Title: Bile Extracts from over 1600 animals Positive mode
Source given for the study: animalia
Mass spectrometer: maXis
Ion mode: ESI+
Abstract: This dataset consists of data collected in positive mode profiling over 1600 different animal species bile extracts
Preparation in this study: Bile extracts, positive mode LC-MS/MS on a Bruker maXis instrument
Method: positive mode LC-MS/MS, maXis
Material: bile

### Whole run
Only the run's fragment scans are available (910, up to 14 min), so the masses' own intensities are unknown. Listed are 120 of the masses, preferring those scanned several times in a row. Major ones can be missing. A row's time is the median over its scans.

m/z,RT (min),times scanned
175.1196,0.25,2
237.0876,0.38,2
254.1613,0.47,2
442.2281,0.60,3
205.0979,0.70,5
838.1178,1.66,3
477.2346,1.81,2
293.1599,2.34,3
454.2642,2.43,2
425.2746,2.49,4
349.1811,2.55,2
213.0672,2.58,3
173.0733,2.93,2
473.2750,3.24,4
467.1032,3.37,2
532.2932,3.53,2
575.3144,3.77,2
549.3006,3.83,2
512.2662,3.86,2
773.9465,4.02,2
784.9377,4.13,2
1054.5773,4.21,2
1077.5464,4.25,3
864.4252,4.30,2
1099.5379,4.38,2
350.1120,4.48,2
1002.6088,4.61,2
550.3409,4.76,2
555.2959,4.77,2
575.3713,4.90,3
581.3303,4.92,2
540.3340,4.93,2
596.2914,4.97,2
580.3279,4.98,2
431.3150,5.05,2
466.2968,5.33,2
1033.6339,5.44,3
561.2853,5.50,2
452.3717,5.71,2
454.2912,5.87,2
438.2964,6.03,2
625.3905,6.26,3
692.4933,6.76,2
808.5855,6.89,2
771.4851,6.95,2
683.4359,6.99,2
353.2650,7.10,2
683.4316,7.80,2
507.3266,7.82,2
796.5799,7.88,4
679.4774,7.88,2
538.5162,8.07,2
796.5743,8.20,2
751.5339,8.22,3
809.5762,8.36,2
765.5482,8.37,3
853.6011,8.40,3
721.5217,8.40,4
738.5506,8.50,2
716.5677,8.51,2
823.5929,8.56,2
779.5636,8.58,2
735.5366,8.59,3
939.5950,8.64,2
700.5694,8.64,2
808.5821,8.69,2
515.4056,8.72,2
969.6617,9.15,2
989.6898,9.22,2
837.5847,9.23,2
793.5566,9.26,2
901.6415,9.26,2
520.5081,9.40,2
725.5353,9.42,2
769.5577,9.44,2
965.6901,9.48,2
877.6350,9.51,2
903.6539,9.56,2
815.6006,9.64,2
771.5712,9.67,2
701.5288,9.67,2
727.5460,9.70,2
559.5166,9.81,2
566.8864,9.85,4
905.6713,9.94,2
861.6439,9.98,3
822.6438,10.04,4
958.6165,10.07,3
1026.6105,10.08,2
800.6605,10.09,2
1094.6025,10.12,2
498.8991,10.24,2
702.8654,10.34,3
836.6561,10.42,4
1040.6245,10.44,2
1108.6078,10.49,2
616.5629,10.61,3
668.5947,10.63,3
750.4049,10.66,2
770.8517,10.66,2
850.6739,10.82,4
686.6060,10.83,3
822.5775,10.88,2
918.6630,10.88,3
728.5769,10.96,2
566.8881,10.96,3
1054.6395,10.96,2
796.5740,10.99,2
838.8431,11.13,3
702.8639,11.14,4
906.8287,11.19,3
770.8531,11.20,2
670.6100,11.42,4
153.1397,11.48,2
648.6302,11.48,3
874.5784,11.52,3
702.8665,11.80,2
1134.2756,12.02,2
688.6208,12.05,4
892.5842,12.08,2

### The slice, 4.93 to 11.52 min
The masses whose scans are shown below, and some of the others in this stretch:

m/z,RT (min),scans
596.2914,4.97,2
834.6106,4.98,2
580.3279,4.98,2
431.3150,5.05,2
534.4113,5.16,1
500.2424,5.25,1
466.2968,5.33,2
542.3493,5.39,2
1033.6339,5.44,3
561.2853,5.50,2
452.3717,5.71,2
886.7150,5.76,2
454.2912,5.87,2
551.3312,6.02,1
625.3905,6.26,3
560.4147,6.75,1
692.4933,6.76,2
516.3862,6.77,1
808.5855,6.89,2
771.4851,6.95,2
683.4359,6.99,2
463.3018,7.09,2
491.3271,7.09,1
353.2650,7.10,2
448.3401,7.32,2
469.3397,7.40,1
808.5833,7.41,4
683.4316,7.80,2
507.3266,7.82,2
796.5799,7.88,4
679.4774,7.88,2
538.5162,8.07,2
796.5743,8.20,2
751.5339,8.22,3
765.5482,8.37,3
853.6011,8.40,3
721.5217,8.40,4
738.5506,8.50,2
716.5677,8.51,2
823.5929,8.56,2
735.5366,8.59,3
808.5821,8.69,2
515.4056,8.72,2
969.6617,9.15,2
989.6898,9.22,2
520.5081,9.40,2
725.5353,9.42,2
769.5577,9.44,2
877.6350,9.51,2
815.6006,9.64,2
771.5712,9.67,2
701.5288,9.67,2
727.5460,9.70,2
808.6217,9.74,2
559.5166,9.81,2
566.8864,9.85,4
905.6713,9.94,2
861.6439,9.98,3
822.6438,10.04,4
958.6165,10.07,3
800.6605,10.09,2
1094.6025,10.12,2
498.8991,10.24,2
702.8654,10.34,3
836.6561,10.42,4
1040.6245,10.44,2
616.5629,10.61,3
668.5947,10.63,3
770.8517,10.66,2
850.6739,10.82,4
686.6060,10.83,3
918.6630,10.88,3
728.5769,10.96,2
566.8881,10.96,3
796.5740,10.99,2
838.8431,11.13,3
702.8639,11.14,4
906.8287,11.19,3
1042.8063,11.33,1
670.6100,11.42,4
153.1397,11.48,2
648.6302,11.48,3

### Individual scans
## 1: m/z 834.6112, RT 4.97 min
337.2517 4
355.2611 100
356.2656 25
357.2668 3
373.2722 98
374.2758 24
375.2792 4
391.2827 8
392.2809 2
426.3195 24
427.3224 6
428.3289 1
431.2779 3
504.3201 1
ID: Best ion formula, uncertain: C48H84NO10+. This ion alone may not settle the call.

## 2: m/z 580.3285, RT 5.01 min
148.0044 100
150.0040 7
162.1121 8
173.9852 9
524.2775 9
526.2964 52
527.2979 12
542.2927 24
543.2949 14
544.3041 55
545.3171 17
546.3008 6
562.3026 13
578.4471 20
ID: Tentatively CC(CCCC(C)C1CCC2C3C(O)CC4CC(O)CCC4(C)C3CC(O)C12C)C(=O)NCCS(=O)(=O)O or a related isomer (C29H51NO7S, [M+Na]+).
Structure candidates for C29H51NO7S [M+Na]+, most likely first: CC(CCCC(C)C1CCC2C3C(O)CC4CC(O)CCC4(C)C3CC(O)C12C)C(=O)NCCS(=O)(=O)O (10%) | CC(CCCC(C)C1CCC2C3C(O)CC4CC(O)CC(O)C4(C)C3CCC12C)C(=O)NCCS(=O)(=O)O (5%) | not listed (85%)
Assigned peaks: m/z 150.0040 C3H4NO6+ | m/z 162.1121 C7H16NO3+ | m/z 173.9852 C5H4NO4S+

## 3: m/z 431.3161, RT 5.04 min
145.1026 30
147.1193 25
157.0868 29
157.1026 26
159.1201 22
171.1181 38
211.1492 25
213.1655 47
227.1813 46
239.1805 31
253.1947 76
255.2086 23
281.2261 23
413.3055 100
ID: Likely CC(CCCC(CO)C(=O)O)C1CCC2C3C(O)CC4CC(O)CCC4(C)C3CC(O)C12C or a close isomer (C27H46O6, [M+H-2H2O]+).
Structure candidates for C27H46O6 [M+H-2H2O]+, most likely first: CC(CCCC(CO)C(=O)O)C1CCC2C3C(O)CC4CC(O)CCC4(C)C3CC(O)C12C (30%) | CC(CCC(O)C(C)C(=O)O)C1CCC2C3C(O)CC4CC(O)CCC4(C)C3CC(O)C12C (7%) | CC(CC(O)CC(C)C1CCC2C3C(O)CC4CC(O)CCC4(C)C3CC(O)C12C)C(=O)O (4%) | not listed (59%)
Assigned peaks: m/z 145.1026 C11H13+ | m/z 157.0868 C8H13O3+ | m/z 157.1026 C12H13+ | m/z 171.1181 C13H15+ | m/z 211.1492 C16H19+ | m/z 213.1655 C16H21+ | m/z 227.1813 C17H23+ | m/z 239.1805 C18H23+ loss of C9H20O4 | m/z 253.1947 C19H25+ loss of C8H18O4 | m/z 281.2261 C21H29+ loss of C6H14O4 | m/z 413.3055 C27H41O3+ loss of H2O

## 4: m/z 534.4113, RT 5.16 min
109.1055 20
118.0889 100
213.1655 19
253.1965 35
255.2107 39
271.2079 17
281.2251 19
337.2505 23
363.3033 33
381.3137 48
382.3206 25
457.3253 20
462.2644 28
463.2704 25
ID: No confident match or formula.

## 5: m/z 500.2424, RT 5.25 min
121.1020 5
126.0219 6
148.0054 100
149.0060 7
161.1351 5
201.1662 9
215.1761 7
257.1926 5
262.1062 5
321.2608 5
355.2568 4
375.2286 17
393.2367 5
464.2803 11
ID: Best ion formula, uncertain: C26H39NNaO5S+.
Assigned peaks: m/z 121.1020 C9H13+ | m/z 126.0219 C2H8NO3S+ | m/z 148.0054 C2H7NNaO3S+ | m/z 262.1062 C12H17NNaO4+ | m/z 375.2286 C24H32NaO2+ loss of C2H7NO3S

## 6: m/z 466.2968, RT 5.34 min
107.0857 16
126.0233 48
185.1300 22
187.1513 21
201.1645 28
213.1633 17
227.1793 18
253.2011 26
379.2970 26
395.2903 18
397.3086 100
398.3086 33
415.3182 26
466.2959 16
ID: Composition C26H44NO4S+; not identified further. A better scan would help confirm this.
Assigned peaks: m/z 107.0857 C8H11+ | m/z 126.0233 C2H8NO3S+ | m/z 187.1513 C11H23S+ | m/z 201.1645 C15H21+ | m/z 213.1633 C16H21+ | m/z 227.1793 C17H23+ | m/z 253.2011 C16H29S+ | m/z 466.2959 C26H44NO4S+ (precursor)

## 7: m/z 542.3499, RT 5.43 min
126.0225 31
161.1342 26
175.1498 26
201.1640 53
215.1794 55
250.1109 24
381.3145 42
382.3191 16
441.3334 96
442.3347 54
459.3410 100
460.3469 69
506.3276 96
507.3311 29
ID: [M+H]+ of C29H51NO6S; best candidate, uncertain: 3alpha,7alpha-dihydroxy-5beta-cholestan-26-oyl taurine, CC(CCCC(C)C1CCC2C3C(O)CC4CC(O)CCC4(C)C3CCC12C)C(=O)NCCS(=O)(=O)O.
Structure candidates for C29H51NO6S [M+H]+, most likely first: 3alpha,7alpha-dihydroxy-5beta-cholestan-26-oyl taurine, CC(CCCC(C)C1CCC2C3C(O)CC4CC(O)CCC4(C)C3CCC12C)C(=O)NCCS(=O)(=O)O (55%) | not listed (45%)
Assigned peaks: m/z 126.0225 C2H8NO3S+ | m/z 161.1342 C12H17+ | m/z 175.1498 C13H19+ | m/z 201.1640 C15H21+ | m/z 215.1794 C16H23+ | m/z 250.1109 C10H20NO4S+ | m/z 381.3145 C27H41O+

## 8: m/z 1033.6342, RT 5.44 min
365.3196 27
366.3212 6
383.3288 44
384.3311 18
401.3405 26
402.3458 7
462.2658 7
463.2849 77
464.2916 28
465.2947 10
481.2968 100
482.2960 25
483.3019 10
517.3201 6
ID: Best ion formula, uncertain: C54H97O14S2+.
Assigned peaks: m/z 365.3196 C27H41+ | m/z 401.3405 C27H45O2+ | m/z 463.2849 C30H39O4+ | m/z 464.2916 C30H40O4+•

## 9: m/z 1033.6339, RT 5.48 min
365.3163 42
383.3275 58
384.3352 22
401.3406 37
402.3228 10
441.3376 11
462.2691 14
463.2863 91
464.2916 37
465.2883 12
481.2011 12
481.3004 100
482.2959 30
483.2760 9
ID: Best ion formula, uncertain: C54H97O14S2+.
Assigned peaks: m/z 401.3406 C27H45O2+ | m/z 441.3376 C29H45O3+

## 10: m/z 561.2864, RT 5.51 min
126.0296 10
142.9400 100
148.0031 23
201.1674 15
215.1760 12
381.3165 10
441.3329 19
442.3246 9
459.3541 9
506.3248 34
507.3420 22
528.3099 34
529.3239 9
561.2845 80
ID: No confident match or formula.

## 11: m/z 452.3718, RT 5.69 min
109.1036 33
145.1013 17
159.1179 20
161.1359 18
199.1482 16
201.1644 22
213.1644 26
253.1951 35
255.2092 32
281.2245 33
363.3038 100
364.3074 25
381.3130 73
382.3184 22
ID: Best ion formula, uncertain: C27H50NO4+. A better scan would help confirm this.

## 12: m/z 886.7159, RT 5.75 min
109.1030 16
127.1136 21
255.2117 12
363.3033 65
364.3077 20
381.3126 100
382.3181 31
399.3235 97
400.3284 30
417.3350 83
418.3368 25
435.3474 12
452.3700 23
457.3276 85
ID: Best ion formula, uncertain: C54H96NO8+. This ion alone may not settle the call.

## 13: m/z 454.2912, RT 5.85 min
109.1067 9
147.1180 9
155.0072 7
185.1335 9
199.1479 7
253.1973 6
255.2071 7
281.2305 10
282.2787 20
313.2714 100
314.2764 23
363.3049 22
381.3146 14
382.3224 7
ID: Composition C21H45NO7P+; not identified further.

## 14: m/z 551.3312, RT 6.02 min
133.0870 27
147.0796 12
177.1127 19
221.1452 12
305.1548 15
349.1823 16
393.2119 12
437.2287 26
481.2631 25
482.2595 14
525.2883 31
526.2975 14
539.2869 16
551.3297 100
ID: Low-mass fragments fit 133.0870 C6H13O3+. Commonly read as 133.0870 (polyethylene glycol unit), though other structures fit.

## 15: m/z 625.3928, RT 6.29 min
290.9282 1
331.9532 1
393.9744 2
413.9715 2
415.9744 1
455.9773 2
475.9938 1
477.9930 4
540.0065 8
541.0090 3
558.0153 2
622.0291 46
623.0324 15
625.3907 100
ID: Composition C32H58NaO10+; not identified further. This ion alone may not settle the call.

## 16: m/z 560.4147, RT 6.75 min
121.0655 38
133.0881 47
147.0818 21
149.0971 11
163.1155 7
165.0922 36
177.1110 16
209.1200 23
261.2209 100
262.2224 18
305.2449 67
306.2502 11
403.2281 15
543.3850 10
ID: Composition C30H58NO8+; not identified further.
Assigned peaks: m/z 121.0655 C8H9O+ | m/z 147.0818 C10H11O+ | m/z 149.0971 C10H13O+ | m/z 165.0922 C10H13O2+ | m/z 209.1200 C15H15N+• | m/z 261.2209 C18H29O+

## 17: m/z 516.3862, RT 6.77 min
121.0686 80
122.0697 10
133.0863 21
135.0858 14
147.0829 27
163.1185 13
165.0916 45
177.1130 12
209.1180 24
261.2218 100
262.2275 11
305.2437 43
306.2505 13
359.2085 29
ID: Likely formula C28H50O7 ([M+NH4]+, ion C28H54NO7+).
Structure candidates for C28H50O7 [M+NH4]+, most likely first: CCCCCCCCCCc1ccc(OCCOCCOCCOCCOCCOCCO)cc1 (41%) | CCCCCCCC(C)(C)c1ccc(OCCOCCOCCOCCOCCOCCO)cc1 (in silico) (5%) | not listed (54%)
Assigned peaks: m/z 165.0916 C10H13O2+ | m/z 209.1180 C12H17O3+ | m/z 261.2218 C18H29O+ | m/z 359.2085 C18H31O7+ loss of C10H23N

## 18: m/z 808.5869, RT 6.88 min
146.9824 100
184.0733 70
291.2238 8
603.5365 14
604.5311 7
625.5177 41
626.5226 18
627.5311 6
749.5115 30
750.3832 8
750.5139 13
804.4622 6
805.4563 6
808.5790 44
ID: Best ion formula, uncertain: C46H83NO8P+. A better scan would help confirm this.
Assigned peaks: m/z 184.0733 C5H15NO4P+ | m/z 603.5365 C39H71O4+ | m/z 604.5311 C38H70NO4+ | m/z 749.5115 C43H74O8P+ loss of C3H9N | m/z 808.5790 C46H83NO8P+ (precursor)

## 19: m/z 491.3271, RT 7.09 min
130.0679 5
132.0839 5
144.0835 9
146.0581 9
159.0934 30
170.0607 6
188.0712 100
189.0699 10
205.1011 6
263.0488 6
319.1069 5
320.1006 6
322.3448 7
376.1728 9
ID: No confident match or formula.

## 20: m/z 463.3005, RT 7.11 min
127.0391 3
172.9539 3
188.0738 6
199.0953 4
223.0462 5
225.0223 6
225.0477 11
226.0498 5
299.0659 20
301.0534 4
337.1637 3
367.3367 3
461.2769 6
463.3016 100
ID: No confident match or formula.

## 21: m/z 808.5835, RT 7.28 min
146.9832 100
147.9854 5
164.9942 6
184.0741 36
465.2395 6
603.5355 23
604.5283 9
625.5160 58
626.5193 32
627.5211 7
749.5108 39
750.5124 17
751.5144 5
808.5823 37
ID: Composition C44H84NNaO8P+; not identified further.
Assigned peaks: m/z 146.9832 C2H5NaO4P+ | m/z 465.2395 C23H39NaO6P+ | m/z 749.5108 C41H75NaO8P+ loss of C3H9N | m/z 808.5823 C44H84NNaO8P+ (precursor)

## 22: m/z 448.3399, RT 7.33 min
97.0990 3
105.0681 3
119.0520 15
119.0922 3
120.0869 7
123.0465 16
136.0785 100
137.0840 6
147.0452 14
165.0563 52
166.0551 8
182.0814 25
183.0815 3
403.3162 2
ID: Best ion formula, uncertain: C27H46NO4+. This ion alone may not settle the call. Much of the strong signal is not assigned to this ion.

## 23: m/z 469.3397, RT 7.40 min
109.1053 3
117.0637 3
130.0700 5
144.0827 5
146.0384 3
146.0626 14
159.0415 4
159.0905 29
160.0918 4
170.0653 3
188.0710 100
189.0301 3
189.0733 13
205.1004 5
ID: Lipid FA 18:1 amide of tryptophan (C29H44N2O3, [M+H]+), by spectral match.
Assigned peaks: m/z 188.0710 C11H10NO2+

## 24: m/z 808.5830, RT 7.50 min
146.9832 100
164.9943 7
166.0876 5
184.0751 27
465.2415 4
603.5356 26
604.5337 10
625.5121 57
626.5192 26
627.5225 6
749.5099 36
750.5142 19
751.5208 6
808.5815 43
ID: Composition C44H84NNaO8P+; not identified further.
Assigned peaks: m/z 146.9832 C2H5NaO4P+ | m/z 166.0876 C9H12NO2+ | m/z 465.2415 C23H39NaO6P+ | m/z 749.5099 C41H75NaO8P+ loss of C3H9N | m/z 808.5815 C44H84NNaO8P+ (precursor)

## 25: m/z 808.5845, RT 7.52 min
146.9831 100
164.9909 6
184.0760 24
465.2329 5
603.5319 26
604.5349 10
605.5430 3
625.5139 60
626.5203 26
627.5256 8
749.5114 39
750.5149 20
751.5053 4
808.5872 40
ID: Composition C44H84NNaO8P+; not identified further.
Assigned peaks: m/z 146.9831 C2H5NaO4P+ | m/z 184.0760 C12H10NO+ | m/z 749.5114 C41H75NaO8P+ loss of C3H9N | m/z 750.5149 C41H76NaO8P+• | m/z 808.5872 C44H84NNaO8P+ (precursor)

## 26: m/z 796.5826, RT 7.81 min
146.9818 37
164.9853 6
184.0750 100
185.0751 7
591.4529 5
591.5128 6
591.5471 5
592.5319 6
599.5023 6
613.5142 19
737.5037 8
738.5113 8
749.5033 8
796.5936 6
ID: Best ion formula, uncertain: C45H83NO8P+.
Assigned peaks: m/z 184.0750 C5H15NO4P+ | m/z 591.4529 C36H64O4P+ | m/z 591.5128 C34H72O5P+ | m/z 591.5471 C35H76O4P+ | m/z 592.5319 C37H70NO4+ | m/z 599.5023 C39H67O4+ loss of C6H16NO4P | m/z 738.5113 C41H73NO8P+ loss of C4H10 | m/z 796.5936 C45H83NO8P+ (precursor)

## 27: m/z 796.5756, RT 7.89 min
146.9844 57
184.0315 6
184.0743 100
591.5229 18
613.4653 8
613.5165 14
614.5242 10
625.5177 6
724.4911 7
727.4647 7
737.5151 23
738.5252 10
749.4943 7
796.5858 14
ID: Best ion formula, uncertain: C45H83NO8P+. A better scan would help confirm this.
Assigned peaks: m/z 146.9844 C4H4O4P+ | m/z 184.0743 C5H15NO4P+ | m/z 724.4911 C40H71NO8P+ loss of C5H12 | m/z 737.5151 C42H74O8P+ loss of C3H9N | m/z 796.5858 C45H83NO8P+ (precursor)

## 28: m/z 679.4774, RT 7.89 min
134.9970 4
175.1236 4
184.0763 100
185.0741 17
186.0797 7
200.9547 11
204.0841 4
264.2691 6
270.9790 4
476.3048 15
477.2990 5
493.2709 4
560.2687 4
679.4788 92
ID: Likely the lipid SM 33:6;O2 (C38H67N2O6P, [M+H]+).
Assigned peaks: m/z 184.0763 C12H10NO+ | m/z 264.2691 C18H34N+ | m/z 679.4788 C38H68N2O6P+ (precursor)

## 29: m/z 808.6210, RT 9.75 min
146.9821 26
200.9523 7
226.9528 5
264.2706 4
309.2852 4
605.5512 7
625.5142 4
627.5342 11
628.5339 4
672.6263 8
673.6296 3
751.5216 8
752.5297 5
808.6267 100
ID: Best ion formula, uncertain: C47H87NO7P+. A better scan would help confirm this.

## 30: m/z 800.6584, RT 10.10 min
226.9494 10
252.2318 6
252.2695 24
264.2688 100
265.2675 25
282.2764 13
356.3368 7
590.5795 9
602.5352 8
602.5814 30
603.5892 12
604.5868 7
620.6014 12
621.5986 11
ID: Likely formula C46H89NO9 ([M+H]+, ion C46H90NO9+).
Assigned peaks: m/z 252.2318 C16H30NO+ | m/z 252.2695 C17H34N+ | m/z 264.2688 C18H34N+ | m/z 602.5352 C35H72NO6+ loss of C11H18O3 | m/z 602.5814 C44H74+• | m/z 603.5892 C44H75+ | m/z 620.6014 C40H78NO3+ loss of C6H12O6 | m/z 621.5986 C44H77O+

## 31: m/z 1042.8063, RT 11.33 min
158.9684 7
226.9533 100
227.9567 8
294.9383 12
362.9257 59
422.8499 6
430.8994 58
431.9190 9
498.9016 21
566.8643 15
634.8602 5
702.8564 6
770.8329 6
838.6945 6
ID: Best ion formula, uncertain: C64H109NNaO8+. This ion alone may not settle the call. Much of the strong signal is not assigned to this ion.

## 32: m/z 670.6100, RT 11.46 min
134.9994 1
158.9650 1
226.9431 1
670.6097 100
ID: Composition C42H81NNaO3+; not identified further. This ion alone may not settle the call.

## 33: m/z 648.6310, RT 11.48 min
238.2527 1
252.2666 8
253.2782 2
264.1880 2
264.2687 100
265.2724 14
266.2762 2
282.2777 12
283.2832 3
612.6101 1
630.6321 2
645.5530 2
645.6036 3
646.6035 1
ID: Tentatively the lipid Cer 42:2;O2 (C42H81NO3, [M+H]+).
Assigned peaks: m/z 264.2687 C18H34N+

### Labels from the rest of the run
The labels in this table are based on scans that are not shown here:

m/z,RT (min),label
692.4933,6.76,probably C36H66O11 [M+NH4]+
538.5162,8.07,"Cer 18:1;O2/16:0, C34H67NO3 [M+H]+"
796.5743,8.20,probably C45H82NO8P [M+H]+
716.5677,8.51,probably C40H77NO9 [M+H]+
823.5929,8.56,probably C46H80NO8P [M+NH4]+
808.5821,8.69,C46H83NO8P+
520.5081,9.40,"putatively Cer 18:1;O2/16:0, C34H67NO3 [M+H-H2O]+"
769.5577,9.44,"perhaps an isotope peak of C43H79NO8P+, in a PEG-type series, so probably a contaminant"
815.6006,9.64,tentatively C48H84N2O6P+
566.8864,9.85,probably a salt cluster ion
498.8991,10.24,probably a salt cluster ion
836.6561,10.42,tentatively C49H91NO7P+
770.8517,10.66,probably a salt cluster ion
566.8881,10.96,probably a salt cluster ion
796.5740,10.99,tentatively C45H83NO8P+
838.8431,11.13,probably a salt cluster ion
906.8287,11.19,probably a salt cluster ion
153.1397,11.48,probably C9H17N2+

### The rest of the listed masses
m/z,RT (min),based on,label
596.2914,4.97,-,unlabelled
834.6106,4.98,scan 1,tentatively C48H84NO10+
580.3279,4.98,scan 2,"tentatively CC(CCCC(C)C1CCC2C3C(O)CC4CC(O)CCC4(C)C3CC(O)C12C)C(=O)NCCS(=O)(=O)O or an isomer, C29H51NO7S [M+Na]+"
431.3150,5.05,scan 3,"likely CC(CCCC(CO)C(=O)O)C1CCC2C3C(O)CC4CC(O)CCC4(C)C3CC(O)C12C or an isomer, C27H46O6 [M+H-2H2O]+"
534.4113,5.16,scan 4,unlabelled
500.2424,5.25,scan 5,tentatively C26H39NNaO5S+
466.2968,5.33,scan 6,probably C26H44NO4S+
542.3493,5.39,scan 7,"tentatively 3alpha,7alpha-dihydroxy-5beta-cholestan-26-oyl taurine, C29H51NO6S [M+H]+"
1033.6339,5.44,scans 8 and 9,tentatively C54H97O14S2+
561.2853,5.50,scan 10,unlabelled
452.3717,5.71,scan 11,tentatively C27H50NO4+
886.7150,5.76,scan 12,tentatively C54H96NO8+
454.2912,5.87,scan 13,probably C21H45NO7P+
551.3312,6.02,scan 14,unlabelled
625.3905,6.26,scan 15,probably C32H58NaO10+
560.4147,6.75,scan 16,C30H58NO8+
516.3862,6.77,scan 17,probably C28H50O7 [M+NH4]+
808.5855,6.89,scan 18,tentatively C46H83NO8P+
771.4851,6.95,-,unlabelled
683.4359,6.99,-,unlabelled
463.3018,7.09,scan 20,unlabelled
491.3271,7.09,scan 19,unlabelled
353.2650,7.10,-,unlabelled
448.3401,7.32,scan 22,tentatively C27H46NO4+ (the spectrum may be mixed)
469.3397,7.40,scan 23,"putatively FA 18:1 amide of tryptophan, C29H44N2O3 [M+H]+"
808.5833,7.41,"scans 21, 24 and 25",C44H84NNaO8P+
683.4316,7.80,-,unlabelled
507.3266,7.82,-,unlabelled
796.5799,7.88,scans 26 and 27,tentatively C45H83NO8P+
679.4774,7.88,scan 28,"likely SM 33:6;O2, C38H67N2O6P [M+H]+"
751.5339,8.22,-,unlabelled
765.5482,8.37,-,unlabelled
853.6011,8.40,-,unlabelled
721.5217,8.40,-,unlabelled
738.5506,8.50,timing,probably [M+Na]+ of the molecule that gives 716.5677 (C40H77NO9)
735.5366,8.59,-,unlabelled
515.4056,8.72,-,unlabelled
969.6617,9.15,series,"probably a PEG-type polymer or detergent, one of a series with steps of C2H4O"
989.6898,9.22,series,"probably a PEG-type polymer or detergent, one of a series with steps of C2H4O"
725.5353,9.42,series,"probably a PEG-type polymer or detergent, one of a series with steps of C2H4O"
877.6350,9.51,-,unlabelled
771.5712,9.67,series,"probably a PEG-type polymer or detergent, one of a series with steps of C2H4O"
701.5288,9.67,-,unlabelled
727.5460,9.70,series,"probably a PEG-type polymer or detergent, one of a series with steps of C2H4O"
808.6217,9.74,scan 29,tentatively C47H87NO7P+
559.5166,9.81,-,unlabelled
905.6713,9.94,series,"probably a PEG-type polymer or detergent, one of a series with steps of C2H4O"
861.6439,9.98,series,"probably a PEG-type polymer or detergent, one of a series with steps of C2H4O"
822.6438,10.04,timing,probably [M+Na]+ of the molecule that gives 800.6605 (C46H89NO9)
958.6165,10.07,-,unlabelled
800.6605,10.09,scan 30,probably C46H89NO9 [M+H]+
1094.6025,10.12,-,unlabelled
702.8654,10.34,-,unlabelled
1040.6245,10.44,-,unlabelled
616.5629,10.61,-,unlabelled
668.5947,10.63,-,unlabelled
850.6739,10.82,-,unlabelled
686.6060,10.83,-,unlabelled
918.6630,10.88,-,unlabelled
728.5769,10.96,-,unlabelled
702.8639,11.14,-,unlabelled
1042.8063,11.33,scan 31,tentatively C64H109NNaO8+ (the spectrum may be mixed)
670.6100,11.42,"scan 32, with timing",probably [M+Na]+ of the molecule that gives 648.6302 (tentatively Cer 42:2;O2)
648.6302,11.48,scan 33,"tentatively Cer 42:2;O2, C42H81NO3 [M+H]+"

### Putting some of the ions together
- At 8.51 min, 2 masses probably come from one molecule, C40H77NO9: 716.5677 [M+H]+ and 738.5506 [M+Na]+.
- At 10.09 min, 2 masses probably come from one molecule, C46H89NO9: 800.6605 [M+H]+ and 822.6438 [M+Na]+.
- At 11.48 min, 2 masses probably come from one molecule, tentatively Cer 42:2;O2 (C42H81NO3): 648.6302 [M+H]+ and 670.6100 [M+Na]+.